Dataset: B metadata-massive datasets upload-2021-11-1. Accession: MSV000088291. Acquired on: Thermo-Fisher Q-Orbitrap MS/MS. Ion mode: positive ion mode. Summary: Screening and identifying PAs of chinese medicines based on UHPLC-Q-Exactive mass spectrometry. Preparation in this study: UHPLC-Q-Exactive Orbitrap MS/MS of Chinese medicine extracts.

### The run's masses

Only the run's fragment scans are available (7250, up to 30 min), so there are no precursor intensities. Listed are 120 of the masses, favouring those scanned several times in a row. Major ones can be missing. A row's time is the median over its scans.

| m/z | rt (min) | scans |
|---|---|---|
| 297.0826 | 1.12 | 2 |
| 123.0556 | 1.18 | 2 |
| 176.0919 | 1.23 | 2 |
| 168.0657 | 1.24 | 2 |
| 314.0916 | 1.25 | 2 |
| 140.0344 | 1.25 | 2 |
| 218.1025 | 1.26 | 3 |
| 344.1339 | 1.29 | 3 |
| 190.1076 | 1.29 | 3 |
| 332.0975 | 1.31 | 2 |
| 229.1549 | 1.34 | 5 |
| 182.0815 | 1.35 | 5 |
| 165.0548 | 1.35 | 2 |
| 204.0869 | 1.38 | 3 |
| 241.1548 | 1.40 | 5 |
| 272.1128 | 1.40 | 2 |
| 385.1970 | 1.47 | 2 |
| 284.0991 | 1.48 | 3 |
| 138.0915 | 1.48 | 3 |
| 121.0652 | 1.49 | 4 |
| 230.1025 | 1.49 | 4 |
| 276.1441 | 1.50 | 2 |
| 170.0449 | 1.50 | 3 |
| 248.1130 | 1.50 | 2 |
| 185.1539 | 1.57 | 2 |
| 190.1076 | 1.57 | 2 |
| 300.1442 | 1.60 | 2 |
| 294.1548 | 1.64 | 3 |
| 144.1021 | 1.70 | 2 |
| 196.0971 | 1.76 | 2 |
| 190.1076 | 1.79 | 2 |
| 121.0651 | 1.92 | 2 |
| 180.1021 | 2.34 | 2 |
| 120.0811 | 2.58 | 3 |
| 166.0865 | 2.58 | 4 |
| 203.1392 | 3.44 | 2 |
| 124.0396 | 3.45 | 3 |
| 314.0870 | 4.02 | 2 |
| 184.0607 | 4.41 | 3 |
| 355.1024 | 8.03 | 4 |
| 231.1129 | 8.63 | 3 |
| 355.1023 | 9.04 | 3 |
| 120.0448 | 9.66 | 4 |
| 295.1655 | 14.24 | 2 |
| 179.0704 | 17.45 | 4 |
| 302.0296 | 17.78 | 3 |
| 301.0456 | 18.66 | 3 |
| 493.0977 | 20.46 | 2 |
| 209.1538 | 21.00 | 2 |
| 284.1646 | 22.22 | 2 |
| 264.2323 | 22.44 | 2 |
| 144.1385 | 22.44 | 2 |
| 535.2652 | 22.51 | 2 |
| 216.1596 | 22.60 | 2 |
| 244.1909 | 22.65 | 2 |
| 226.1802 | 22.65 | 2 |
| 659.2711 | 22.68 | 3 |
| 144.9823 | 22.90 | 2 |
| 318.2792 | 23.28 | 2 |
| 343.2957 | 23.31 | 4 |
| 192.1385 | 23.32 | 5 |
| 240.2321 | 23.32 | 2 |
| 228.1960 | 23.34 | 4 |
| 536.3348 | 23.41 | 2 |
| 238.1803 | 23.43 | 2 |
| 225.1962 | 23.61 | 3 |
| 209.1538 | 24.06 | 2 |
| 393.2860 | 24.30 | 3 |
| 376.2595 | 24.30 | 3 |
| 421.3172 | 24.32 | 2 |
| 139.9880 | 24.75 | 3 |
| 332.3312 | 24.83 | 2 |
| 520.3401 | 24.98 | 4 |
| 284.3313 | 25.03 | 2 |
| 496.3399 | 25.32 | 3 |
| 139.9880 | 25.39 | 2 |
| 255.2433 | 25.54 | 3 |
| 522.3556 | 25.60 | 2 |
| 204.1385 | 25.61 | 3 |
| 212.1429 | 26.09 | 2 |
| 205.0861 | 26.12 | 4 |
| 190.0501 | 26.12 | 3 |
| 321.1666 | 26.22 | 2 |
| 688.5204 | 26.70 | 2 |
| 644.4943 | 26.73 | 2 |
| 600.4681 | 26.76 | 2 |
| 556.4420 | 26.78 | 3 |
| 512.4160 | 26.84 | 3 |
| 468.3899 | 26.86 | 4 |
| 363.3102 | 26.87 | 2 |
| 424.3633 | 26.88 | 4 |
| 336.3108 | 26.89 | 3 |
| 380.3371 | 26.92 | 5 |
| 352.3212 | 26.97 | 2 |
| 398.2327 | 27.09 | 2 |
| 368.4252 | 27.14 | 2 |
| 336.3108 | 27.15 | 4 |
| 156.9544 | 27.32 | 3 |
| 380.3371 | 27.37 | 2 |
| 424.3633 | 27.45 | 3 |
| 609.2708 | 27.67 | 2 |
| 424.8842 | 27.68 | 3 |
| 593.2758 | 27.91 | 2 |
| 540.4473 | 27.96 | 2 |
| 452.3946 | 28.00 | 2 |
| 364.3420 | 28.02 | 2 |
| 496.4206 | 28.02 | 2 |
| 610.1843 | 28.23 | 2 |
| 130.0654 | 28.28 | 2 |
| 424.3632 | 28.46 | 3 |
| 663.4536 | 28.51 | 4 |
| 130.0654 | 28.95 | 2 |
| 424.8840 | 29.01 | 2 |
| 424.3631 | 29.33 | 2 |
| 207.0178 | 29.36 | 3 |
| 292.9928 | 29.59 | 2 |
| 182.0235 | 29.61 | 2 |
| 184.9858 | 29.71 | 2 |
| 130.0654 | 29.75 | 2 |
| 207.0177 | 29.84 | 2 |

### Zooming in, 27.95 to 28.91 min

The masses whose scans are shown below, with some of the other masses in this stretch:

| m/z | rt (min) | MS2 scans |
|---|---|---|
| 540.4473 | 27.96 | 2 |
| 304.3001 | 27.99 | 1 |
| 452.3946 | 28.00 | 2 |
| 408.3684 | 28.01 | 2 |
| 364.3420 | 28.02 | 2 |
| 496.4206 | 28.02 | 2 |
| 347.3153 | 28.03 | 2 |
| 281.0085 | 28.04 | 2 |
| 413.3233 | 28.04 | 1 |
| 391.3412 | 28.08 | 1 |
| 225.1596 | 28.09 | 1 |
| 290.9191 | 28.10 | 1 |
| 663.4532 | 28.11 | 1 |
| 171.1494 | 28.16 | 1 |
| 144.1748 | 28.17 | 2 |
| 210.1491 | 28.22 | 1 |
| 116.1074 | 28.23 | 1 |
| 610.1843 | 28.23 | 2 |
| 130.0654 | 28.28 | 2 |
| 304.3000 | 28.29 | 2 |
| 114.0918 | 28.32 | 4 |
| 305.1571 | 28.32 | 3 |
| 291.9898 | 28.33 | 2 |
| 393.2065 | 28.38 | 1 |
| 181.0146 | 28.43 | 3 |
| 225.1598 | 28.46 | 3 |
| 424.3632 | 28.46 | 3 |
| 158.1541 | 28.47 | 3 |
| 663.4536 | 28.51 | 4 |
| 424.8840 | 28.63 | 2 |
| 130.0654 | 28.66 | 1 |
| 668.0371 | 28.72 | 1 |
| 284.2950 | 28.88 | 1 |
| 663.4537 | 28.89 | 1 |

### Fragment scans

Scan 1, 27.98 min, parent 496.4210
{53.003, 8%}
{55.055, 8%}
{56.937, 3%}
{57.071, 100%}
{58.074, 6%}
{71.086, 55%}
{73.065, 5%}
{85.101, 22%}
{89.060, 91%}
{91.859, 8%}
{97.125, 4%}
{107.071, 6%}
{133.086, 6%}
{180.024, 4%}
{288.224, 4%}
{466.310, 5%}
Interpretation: Tentatively 3,6,9,12,15,18-Hexaoxadotriacontan-1-ol, CCCCCCCCCCCCCCOCCOCCOCCOCCOCCOCCO or a related isomer (C26H54O7, [M+NH4]+).
Peak assignments: 53.003 = C3HO+ | 55.055 = C4H7+ | 57.071 = C4H9+ | 71.086 = C5H11+ | 73.065 = C4H9O+ | 85.101 = C6H13+ | 107.071 = C4H11O3+

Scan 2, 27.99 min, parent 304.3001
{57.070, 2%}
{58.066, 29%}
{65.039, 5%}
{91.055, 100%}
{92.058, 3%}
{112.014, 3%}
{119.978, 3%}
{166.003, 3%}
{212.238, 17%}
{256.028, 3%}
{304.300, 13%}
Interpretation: Likely Benzododecinium, CCCCCCCCCCCC[N+](C)(C)Cc1ccccc1 or a close isomer (C21H38N, [M]+).
Peak assignments: 58.066 = C3H8N+ | 65.039 = C5H5+ | 91.055 = C7H7+ | 212.238 = C14H30N+ | 304.300 = precursor

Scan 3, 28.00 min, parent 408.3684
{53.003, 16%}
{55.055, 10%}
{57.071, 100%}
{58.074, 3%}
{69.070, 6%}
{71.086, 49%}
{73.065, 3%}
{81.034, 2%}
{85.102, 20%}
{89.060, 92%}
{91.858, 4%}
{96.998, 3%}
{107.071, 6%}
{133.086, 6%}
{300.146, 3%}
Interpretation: Tentatively 2-[2-[2-(2-tetradecoxyethoxy)ethoxy]ethoxy]ethanol, CCCCCCCCCCCCCCOCCOCCOCCOCCO or a related isomer (C22H46O5, [M+NH4]+).
Peak assignments: 53.003 = C3HO+ | 55.055 = C4H7+ | 57.071 = C4H9+ | 69.070 = C5H9+ | 71.086 = C5H11+ | 85.102 = C6H13+ | 107.071 = C4H11O3+

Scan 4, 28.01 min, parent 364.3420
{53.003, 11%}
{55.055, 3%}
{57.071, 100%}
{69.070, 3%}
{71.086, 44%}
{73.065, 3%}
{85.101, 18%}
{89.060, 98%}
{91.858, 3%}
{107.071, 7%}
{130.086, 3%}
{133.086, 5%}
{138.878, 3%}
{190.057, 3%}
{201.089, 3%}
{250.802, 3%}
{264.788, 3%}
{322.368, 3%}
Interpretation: Tentatively 2-[2-(2-tetradecoxyethoxy)ethoxy]ethanol, CCCCCCCCCCCCCCOCCOCCOCCO or a related isomer (C20H42O4, [M+NH4]+). Likely class: Organooxygen compounds.
Peak assignments: 53.003 = C3HO+ | 57.071 = C4H9+ | 71.086 = C5H11+ | 85.101 = C6H13+ | 107.071 = C4H11O3+

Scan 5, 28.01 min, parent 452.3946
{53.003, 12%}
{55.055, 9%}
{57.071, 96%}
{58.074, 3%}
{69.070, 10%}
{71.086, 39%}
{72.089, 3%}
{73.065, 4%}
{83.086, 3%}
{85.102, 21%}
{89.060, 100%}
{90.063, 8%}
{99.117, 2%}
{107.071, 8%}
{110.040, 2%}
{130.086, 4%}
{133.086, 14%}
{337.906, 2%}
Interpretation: Ion C24H54NO6+, likely [M+NH4]+ of C24H50O6; structure open. Likely class: Organooxygen compounds.
Peak assignments: 53.003 = C3HO+ | 55.055 = C4H7+ | 57.071 = C4H9+ | 69.070 = C5H9+ | 71.086 = C5H11+ | 85.102 = C6H13+ | 107.071 = C4H11O3+
Chance of each structure for C24H50O6 [M+NH4]+: CCCCCCCCCCCCCCOCCOCCOCCOCCOCCO 0.46 | none of these 0.54

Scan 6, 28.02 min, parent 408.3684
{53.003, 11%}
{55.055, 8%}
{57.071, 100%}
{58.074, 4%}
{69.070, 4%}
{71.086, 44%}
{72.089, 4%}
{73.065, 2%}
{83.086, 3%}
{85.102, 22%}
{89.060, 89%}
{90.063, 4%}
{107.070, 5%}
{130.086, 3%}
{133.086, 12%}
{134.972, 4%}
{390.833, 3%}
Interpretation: Tentatively 2-[2-[2-(2-tetradecoxyethoxy)ethoxy]ethoxy]ethanol, CCCCCCCCCCCCCCOCCOCCOCCOCCO or a related isomer (C22H46O5, [M+NH4]+). Likely class: Organooxygen compounds.
Peak assignments: 53.003 = C3HO+ | 55.055 = C4H7+ | 57.071 = C4H9+ | 71.086 = C5H11+ | 85.102 = C6H13+ | 107.070 = C4H11O3+

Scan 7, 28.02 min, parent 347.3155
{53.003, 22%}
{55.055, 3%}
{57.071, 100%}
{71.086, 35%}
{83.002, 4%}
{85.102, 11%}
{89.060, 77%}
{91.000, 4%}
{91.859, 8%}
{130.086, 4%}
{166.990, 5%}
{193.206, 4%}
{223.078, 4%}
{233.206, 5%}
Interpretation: Elutes with scan 4, and together they fit one molecule, C20H42O4, as [M+NH4]+ there and [M+H]+ here. Tentatively 2-[2-(2-tetradecoxyethoxy)ethoxy]ethanol, CCCCCCCCCCCCCCOCCOCCOCCO or a related isomer (C20H42O4, [M+H]+).
Peak assignments: 53.003 = C3HO+ | 57.071 = C4H9+ | 71.086 = C5H11+ | 85.102 = C6H13+

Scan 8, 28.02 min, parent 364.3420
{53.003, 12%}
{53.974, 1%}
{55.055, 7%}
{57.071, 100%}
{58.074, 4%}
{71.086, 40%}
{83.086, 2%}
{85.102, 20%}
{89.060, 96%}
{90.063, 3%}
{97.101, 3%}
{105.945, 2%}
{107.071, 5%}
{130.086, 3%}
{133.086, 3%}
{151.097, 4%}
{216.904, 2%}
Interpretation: Tentatively 2-[2-(2-tetradecoxyethoxy)ethoxy]ethanol, CCCCCCCCCCCCCCOCCOCCOCCO or a related isomer (C20H42O4, [M+NH4]+).
Peak assignments: 53.003 = C3HO+ | 55.055 = C4H7+ | 57.071 = C4H9+ | 71.086 = C5H11+ | 85.102 = C6H13+ | 107.071 = C4H11O3+

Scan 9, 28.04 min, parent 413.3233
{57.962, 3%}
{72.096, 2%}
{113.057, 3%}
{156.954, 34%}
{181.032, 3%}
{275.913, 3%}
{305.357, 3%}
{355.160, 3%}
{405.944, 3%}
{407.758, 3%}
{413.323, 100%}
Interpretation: Elutes with scan 3, and the two masses fit one molecule, C22H46O5, as [M+NH4]+ there and [M+Na]+ here. That would make the ion C22H46NaO5+.

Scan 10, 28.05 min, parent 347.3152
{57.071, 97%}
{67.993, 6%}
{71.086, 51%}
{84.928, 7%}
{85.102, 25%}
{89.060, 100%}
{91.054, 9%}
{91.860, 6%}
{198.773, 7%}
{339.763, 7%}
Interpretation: Elutes with scan 4, and together they fit one molecule, C20H42O4, as [M+NH4]+ there and [M+H]+ here. Tentatively 2-[2-(2-tetradecoxyethoxy)ethoxy]ethanol, CCCCCCCCCCCCCCOCCOCCOCCO or a related isomer (C20H42O4, [M+H]+). Likely class: Organooxygen compounds.
Peak assignments: 57.071 = C4H9+ | 71.086 = C5H11+ | 85.102 = C6H13+ | 91.054 = C7H7+

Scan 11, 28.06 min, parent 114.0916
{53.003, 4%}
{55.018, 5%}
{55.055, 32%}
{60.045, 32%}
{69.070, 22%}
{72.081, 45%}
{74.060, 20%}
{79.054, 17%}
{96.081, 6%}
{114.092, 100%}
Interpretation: [M+H]+ of C6H11NO; best candidate, uncertain: Caprolactam, OC1=NCCCCC1.
Peak assignments: 53.003 = C3HO+ | 55.018 = C3H3O+ | 55.055 = C4H7+ | 60.045 = C2H6NO+ | 69.070 = C5H9+ | 72.081 = C4H10N+ | 74.060 = C3H8NO+ | 79.054 = C6H7+ | 96.081 = C6H10N+ | 114.092 = precursor
Chance of each structure: Caprolactam, OC1=NCCCCC1 as [M+H]+ 0.50 | beta-Homovaline, CC(C)C(N)CC(=O)O as [M+H-H2O]+ 0.05 | none of these 0.45

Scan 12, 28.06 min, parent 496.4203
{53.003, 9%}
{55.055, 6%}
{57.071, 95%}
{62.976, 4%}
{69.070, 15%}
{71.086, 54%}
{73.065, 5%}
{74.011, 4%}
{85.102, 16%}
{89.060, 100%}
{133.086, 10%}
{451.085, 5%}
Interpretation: Tentatively 3,6,9,12,15,18-Hexaoxadotriacontan-1-ol, CCCCCCCCCCCCCCOCCOCCOCCOCCOCCOCCO or a related isomer (C26H54O7, [M+NH4]+). Likely class: Organooxygen compounds.
Peak assignments: 53.003 = C3HO+ | 55.055 = C4H7+ | 57.071 = C4H9+ | 69.070 = C5H9+ | 71.086 = C5H11+ | 73.065 = C4H9O+ | 85.102 = C6H13+

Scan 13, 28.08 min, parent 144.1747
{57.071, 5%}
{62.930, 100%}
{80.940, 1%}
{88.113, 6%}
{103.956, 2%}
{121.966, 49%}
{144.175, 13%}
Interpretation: Best ion formula, uncertain: C9H22N+. Much of the strong signal is not assigned to this ion.

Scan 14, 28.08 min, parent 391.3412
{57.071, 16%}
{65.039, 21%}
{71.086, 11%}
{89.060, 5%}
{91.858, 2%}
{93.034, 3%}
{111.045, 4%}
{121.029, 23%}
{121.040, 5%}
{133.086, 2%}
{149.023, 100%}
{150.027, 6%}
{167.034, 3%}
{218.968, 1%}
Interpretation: Best ion formula, uncertain: C22H47O5+.

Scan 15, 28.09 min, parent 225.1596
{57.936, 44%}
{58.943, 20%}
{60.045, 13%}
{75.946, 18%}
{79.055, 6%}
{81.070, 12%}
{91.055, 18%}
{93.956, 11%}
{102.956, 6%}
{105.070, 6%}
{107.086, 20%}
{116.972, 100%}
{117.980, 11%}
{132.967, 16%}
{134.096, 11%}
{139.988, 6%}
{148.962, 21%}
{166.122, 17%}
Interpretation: Neutral losses: C3H9NO2 to 134.096. Low-mass fragments fit 134.096 C9H12N+, 107.086 C8H11+, 105.070 C8H9+, 91.055 C7H7+, 81.070 C6H9+, 79.055 C6H7+, 60.045 C2H6NO+. Commonly read as 91.055 (benzyl or tropylium), though other structures fit.

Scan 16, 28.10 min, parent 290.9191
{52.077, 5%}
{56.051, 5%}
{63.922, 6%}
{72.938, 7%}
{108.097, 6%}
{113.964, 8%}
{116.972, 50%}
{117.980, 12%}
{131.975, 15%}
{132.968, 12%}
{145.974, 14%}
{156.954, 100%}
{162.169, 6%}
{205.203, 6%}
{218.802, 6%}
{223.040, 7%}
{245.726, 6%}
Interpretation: Likely inorganic or metal-containing ion.

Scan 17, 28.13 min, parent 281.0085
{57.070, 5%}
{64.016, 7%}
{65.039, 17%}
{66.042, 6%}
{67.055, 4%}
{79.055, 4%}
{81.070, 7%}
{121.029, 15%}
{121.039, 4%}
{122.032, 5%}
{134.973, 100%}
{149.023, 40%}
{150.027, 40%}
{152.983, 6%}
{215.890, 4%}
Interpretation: Low-mass fragments fit 65.039 C5H5+.

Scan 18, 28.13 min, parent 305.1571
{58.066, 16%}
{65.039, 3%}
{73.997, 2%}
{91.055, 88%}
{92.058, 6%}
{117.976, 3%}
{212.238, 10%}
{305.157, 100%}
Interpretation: Low-mass fragments fit 91.055 C7H7+, 58.066 C3H8N+. Commonly read as 91.055 (benzyl or tropylium), though other structures fit.

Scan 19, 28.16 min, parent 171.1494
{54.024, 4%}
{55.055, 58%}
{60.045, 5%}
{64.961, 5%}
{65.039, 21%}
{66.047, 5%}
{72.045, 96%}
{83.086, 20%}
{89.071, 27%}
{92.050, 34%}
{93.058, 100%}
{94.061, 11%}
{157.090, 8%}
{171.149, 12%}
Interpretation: Ion C9H19N2O+, likely [M+H]+ of C9H18N2O; structure open.
Peak assignments: 55.055 = C4H7+ | 60.045 = C2H6NO+ | 65.039 = C5H5+ | 72.045 = C3H6NO+ | 83.086 = C6H11+ | 89.071 = C3H9N2O+ | 92.050 = C6H6N+ | 93.058 = C6H7N+• | 171.149 = precursor
Chance of each structure for C9H18N2O [M+H]+: 3-Cyclohexyl-1,1-dimethylurea, CN(C)C(=O)NC1CCCCC1 0.35 | none of these 0.65

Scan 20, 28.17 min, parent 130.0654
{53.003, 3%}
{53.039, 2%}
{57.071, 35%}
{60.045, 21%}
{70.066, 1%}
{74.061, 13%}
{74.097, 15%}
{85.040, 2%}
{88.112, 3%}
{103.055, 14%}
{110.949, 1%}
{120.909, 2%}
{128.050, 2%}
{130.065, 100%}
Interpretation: Neutral losses: HCN to 103.055. Low-mass fragments fit 128.050 C9H6N+, 103.055 C8H7+.

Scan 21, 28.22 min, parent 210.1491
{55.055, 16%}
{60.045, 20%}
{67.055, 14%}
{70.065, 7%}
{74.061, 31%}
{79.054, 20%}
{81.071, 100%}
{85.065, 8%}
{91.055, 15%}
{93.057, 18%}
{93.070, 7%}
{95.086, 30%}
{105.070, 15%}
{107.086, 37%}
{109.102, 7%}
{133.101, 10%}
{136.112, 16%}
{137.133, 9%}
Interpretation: Composition C12H20NO2+; not identified further.
Peak assignments: 55.055 = C4H7+ | 60.045 = C2H6NO+ | 67.055 = C5H7+ | 70.065 = C4H8N+ | 74.061 = C3H8NO+ | 79.054 = C6H7+ | 81.071 = C6H9+ | 85.065 = C5H9O+ | 91.055 = C7H7+ | 93.057 = C6H7N+• | 93.070 = C7H9+ | 95.086 = C7H11+ | 105.070 = C8H9+ | 107.086 = C8H11+ | 109.102 = C8H13+ | 133.101 = C10H13+ | 136.112 = C9H14N+ | 137.133 = C10H17+

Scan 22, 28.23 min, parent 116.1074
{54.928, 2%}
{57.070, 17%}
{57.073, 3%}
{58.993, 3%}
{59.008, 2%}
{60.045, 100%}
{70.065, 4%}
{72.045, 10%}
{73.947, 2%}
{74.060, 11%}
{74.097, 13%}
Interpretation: Composition C6H14NO+; not identified further. Likely class: Carboxylic acids and derivatives.
Peak assignments: 57.070 = C4H9+ | 60.045 = C2H6NO+ | 70.065 = C4H8N+ | 72.045 = C3H6NO+ | 74.060 = C3H8NO+ | 74.097 = C4H12N+

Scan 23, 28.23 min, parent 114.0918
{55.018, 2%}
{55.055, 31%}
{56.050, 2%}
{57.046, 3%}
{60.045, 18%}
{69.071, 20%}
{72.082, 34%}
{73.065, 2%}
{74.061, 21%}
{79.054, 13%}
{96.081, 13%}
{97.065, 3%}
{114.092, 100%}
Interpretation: [M+H]+ of C6H11NO; best candidate, uncertain: Caprolactam, OC1=NCCCCC1.
Peak assignments: 55.018 = C3H3O+ | 55.055 = C4H7+ | 56.050 = C3H6N+ | 60.045 = C2H6NO+ | 69.071 = C5H9+ | 72.082 = C4H10N+ | 73.065 = C4H9O+ | 74.061 = C3H8NO+ | 79.054 = C6H7+ | 96.081 = C6H10N+ | 97.065 = C6H9O+ | 114.092 = precursor
Chance of each structure: Caprolactam, OC1=NCCCCC1 as [M+H]+ 0.50 | beta-Homovaline, CC(C)C(N)CC(=O)O as [M+H-H2O]+ 0.05 | none of these 0.45

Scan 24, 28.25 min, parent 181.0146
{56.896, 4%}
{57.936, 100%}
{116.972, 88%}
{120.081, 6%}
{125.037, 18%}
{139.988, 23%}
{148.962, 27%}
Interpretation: Likely inorganic or metal-containing ion.

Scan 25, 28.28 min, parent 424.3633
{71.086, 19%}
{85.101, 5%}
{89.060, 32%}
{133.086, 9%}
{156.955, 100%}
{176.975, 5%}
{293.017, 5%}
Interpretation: Best ion formula, uncertain: C22H50NO6+. Much of the strong signal is not assigned to this ion.

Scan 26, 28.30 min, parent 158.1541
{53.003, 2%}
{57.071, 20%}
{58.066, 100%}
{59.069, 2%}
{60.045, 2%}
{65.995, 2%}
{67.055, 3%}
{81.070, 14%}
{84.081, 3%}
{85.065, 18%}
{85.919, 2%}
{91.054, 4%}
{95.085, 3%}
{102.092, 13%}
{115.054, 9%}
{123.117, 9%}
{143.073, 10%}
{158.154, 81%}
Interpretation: Likely 2,2,6,6-Tetramethyl-4-piperidinol, CC1(C)CC(O)CC(C)(C)N1 (C9H19NO, [M+H]+).
Peak assignments: 57.071 = C4H9+ | 58.066 = C3H8N+ | 81.070 = C6H9+ | 85.065 = C5H9O+ | 102.092 = C5H12NO+ | 123.117 = C9H15+ | 158.154 = precursor
Chance of each structure for C9H19NO [M+H]+: 2,2,6,6-Tetramethyl-4-piperidinol, CC1(C)CC(O)CC(C)(C)N1 0.75 | none of these 0.25

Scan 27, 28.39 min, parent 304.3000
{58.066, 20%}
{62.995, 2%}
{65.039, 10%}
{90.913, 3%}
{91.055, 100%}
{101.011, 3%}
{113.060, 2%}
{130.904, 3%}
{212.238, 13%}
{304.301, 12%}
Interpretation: Likely Benzododecinium, CCCCCCCCCCCC[N+](C)(C)Cc1ccccc1 or a close isomer (C21H38N, [M]+).
Peak assignments: 58.066 = C3H8N+ | 65.039 = C5H5+ | 91.055 = C7H7+ | 212.238 = C14H30N+ | 304.301 = precursor

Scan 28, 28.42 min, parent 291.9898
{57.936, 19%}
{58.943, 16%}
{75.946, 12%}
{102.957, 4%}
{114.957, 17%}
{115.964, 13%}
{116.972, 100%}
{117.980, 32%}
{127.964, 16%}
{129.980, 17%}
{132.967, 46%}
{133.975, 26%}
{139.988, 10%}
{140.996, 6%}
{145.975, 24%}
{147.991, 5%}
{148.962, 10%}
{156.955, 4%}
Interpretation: Likely inorganic or metal-containing ion.

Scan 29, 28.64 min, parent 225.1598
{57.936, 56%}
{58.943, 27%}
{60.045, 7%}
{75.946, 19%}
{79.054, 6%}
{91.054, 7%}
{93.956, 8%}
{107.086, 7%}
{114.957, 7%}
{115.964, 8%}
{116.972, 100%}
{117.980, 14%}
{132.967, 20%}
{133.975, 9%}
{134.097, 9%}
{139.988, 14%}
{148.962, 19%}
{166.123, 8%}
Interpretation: Low-mass fragments fit 166.123 C10H16NO+, 134.097 C9H12N+, 107.086 C8H11+, 91.054 C7H7+, 79.054 C6H7+, 60.045 C2H6NO+.

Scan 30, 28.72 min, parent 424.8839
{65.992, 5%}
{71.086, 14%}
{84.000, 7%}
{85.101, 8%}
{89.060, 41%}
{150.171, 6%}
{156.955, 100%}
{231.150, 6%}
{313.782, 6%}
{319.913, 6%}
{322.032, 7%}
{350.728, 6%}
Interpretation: Low-mass fragments fit 89.060 C4H9O2+, 85.101 C6H13+, 71.086 C5H11+. Commonly read as 89.060 (polyethylene glycol unit), though other structures fit.

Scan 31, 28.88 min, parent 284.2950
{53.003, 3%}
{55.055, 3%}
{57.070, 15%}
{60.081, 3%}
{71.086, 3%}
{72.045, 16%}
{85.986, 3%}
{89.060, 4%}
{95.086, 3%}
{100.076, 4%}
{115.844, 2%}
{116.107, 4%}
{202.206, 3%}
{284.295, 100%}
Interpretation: Tentatively N,N-dimethylhexadecanamide, CCCCCCCCCCCCCCCC(=O)N(C)C or a related isomer (C18H37NO, [M+H]+).
Peak assignments: 55.055 = C4H7+ | 57.070 = C4H9+ | 60.081 = C3H10N+ | 71.086 = C5H11+ | 72.045 = C3H6NO+ | 95.086 = C7H11+ | 100.076 = C5H10NO+ | 116.107 = C6H14NO+ | 284.295 = precursor

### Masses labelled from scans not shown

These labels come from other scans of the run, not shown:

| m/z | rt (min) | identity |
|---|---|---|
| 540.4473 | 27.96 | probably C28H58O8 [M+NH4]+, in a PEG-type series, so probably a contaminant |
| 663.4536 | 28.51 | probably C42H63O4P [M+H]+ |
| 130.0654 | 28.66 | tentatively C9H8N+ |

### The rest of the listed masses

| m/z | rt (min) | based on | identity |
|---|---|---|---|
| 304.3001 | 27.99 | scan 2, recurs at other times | likely Benzododecinium or an isomer, C21H38N [M]+, usually a lab contaminant (perhaps background, or a peak's tail) |
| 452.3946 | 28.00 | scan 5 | probably C24H50O6 [M+NH4]+, in a PEG-type series, so probably a contaminant |
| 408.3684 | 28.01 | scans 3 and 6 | tentatively 2-[2-[2-(2-tetradecoxyethoxy)ethoxy]ethoxy]ethanol or an isomer, C22H46O5 [M+NH4]+, usually a lab contaminant |
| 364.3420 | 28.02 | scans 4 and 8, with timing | probably [M+NH4]+ of the molecule that gives 347.3153 (tentatively 2-[2-(2-tetradecoxyethoxy)ethoxy]ethanol or an isomer), usually a lab contaminant |
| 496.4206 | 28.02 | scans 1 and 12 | tentatively 3,6,9,12,15,18-Hexaoxadotriacontan-1-ol or an isomer, C26H54O7 [M+NH4]+, usually a lab contaminant |
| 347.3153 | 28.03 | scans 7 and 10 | tentatively 2-[2-(2-tetradecoxyethoxy)ethoxy]ethanol or an isomer, C20H42O4 [M+H]+, usually a lab contaminant |
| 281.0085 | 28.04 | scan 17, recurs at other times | no label (perhaps background, or a peak's tail) |
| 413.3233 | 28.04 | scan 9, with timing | probably [M+Na]+ of the molecule that gives 408.3684 (C22H46O5), usually a lab contaminant |
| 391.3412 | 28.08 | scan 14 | tentatively C22H47O5+ |
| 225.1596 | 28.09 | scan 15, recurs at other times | no label (perhaps background, or a peak's tail) |
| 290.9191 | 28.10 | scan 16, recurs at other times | probably an inorganic or metal-containing ion (perhaps background, or a peak's tail) |
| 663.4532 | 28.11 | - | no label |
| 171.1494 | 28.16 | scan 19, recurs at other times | probably C9H18N2O [M+H]+ (perhaps background, or a peak's tail) |
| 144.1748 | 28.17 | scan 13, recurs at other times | tentatively C9H22N+ (the spectrum may be mixed) (perhaps background, or a peak's tail) |
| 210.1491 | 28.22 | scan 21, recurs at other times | C12H20NO2+ (perhaps background, or a peak's tail) |
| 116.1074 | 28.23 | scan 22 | C6H14NO+ |
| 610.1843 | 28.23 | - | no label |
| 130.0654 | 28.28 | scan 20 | no label |
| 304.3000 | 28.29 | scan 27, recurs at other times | likely Benzododecinium or an isomer, C21H38N [M]+, usually a lab contaminant (perhaps background, or a peak's tail) |
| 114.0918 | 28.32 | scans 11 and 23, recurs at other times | tentatively Caprolactam, C6H11NO [M+H]+, usually a lab contaminant (perhaps background, or a peak's tail) |
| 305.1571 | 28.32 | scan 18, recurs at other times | no label (perhaps background, or a peak's tail) |
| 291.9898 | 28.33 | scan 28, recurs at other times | probably an inorganic or metal-containing ion (perhaps background, or a peak's tail) |
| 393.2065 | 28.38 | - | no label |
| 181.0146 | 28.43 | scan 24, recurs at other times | probably an inorganic or metal-containing ion (perhaps background, or a peak's tail) |
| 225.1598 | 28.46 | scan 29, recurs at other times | no label (perhaps background, or a peak's tail) |
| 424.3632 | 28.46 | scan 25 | tentatively C22H50NO6+ (the spectrum may be mixed) |
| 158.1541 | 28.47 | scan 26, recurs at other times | likely 2,2,6,6-Tetramethyl-4-piperidinol, C9H19NO [M+H]+, usually a lab contaminant (perhaps background, or a peak's tail) |
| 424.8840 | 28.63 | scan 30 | no label |
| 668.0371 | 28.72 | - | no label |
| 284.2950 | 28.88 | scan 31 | tentatively N,N-dimethylhexadecanamide or an isomer, C18H37NO [M+H]+, usually a lab contaminant |
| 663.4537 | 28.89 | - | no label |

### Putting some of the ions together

- At 28.01 min, 2 masses probably come from one molecule, tentatively 2-[2-[2-(2-tetradecoxyethoxy)ethoxy]ethoxy]ethanol or an isomer (C22H46O5), usually a lab contaminant: 408.3684 [M+NH4]+ and 413.3233 [M+Na]+.
- At 28.03 min, 2 masses probably come from one molecule, tentatively 2-[2-(2-tetradecoxyethoxy)ethoxy]ethanol or an isomer (C20H42O4), usually a lab contaminant: 347.3153 [M+H]+ and 364.3420 [M+NH4]+.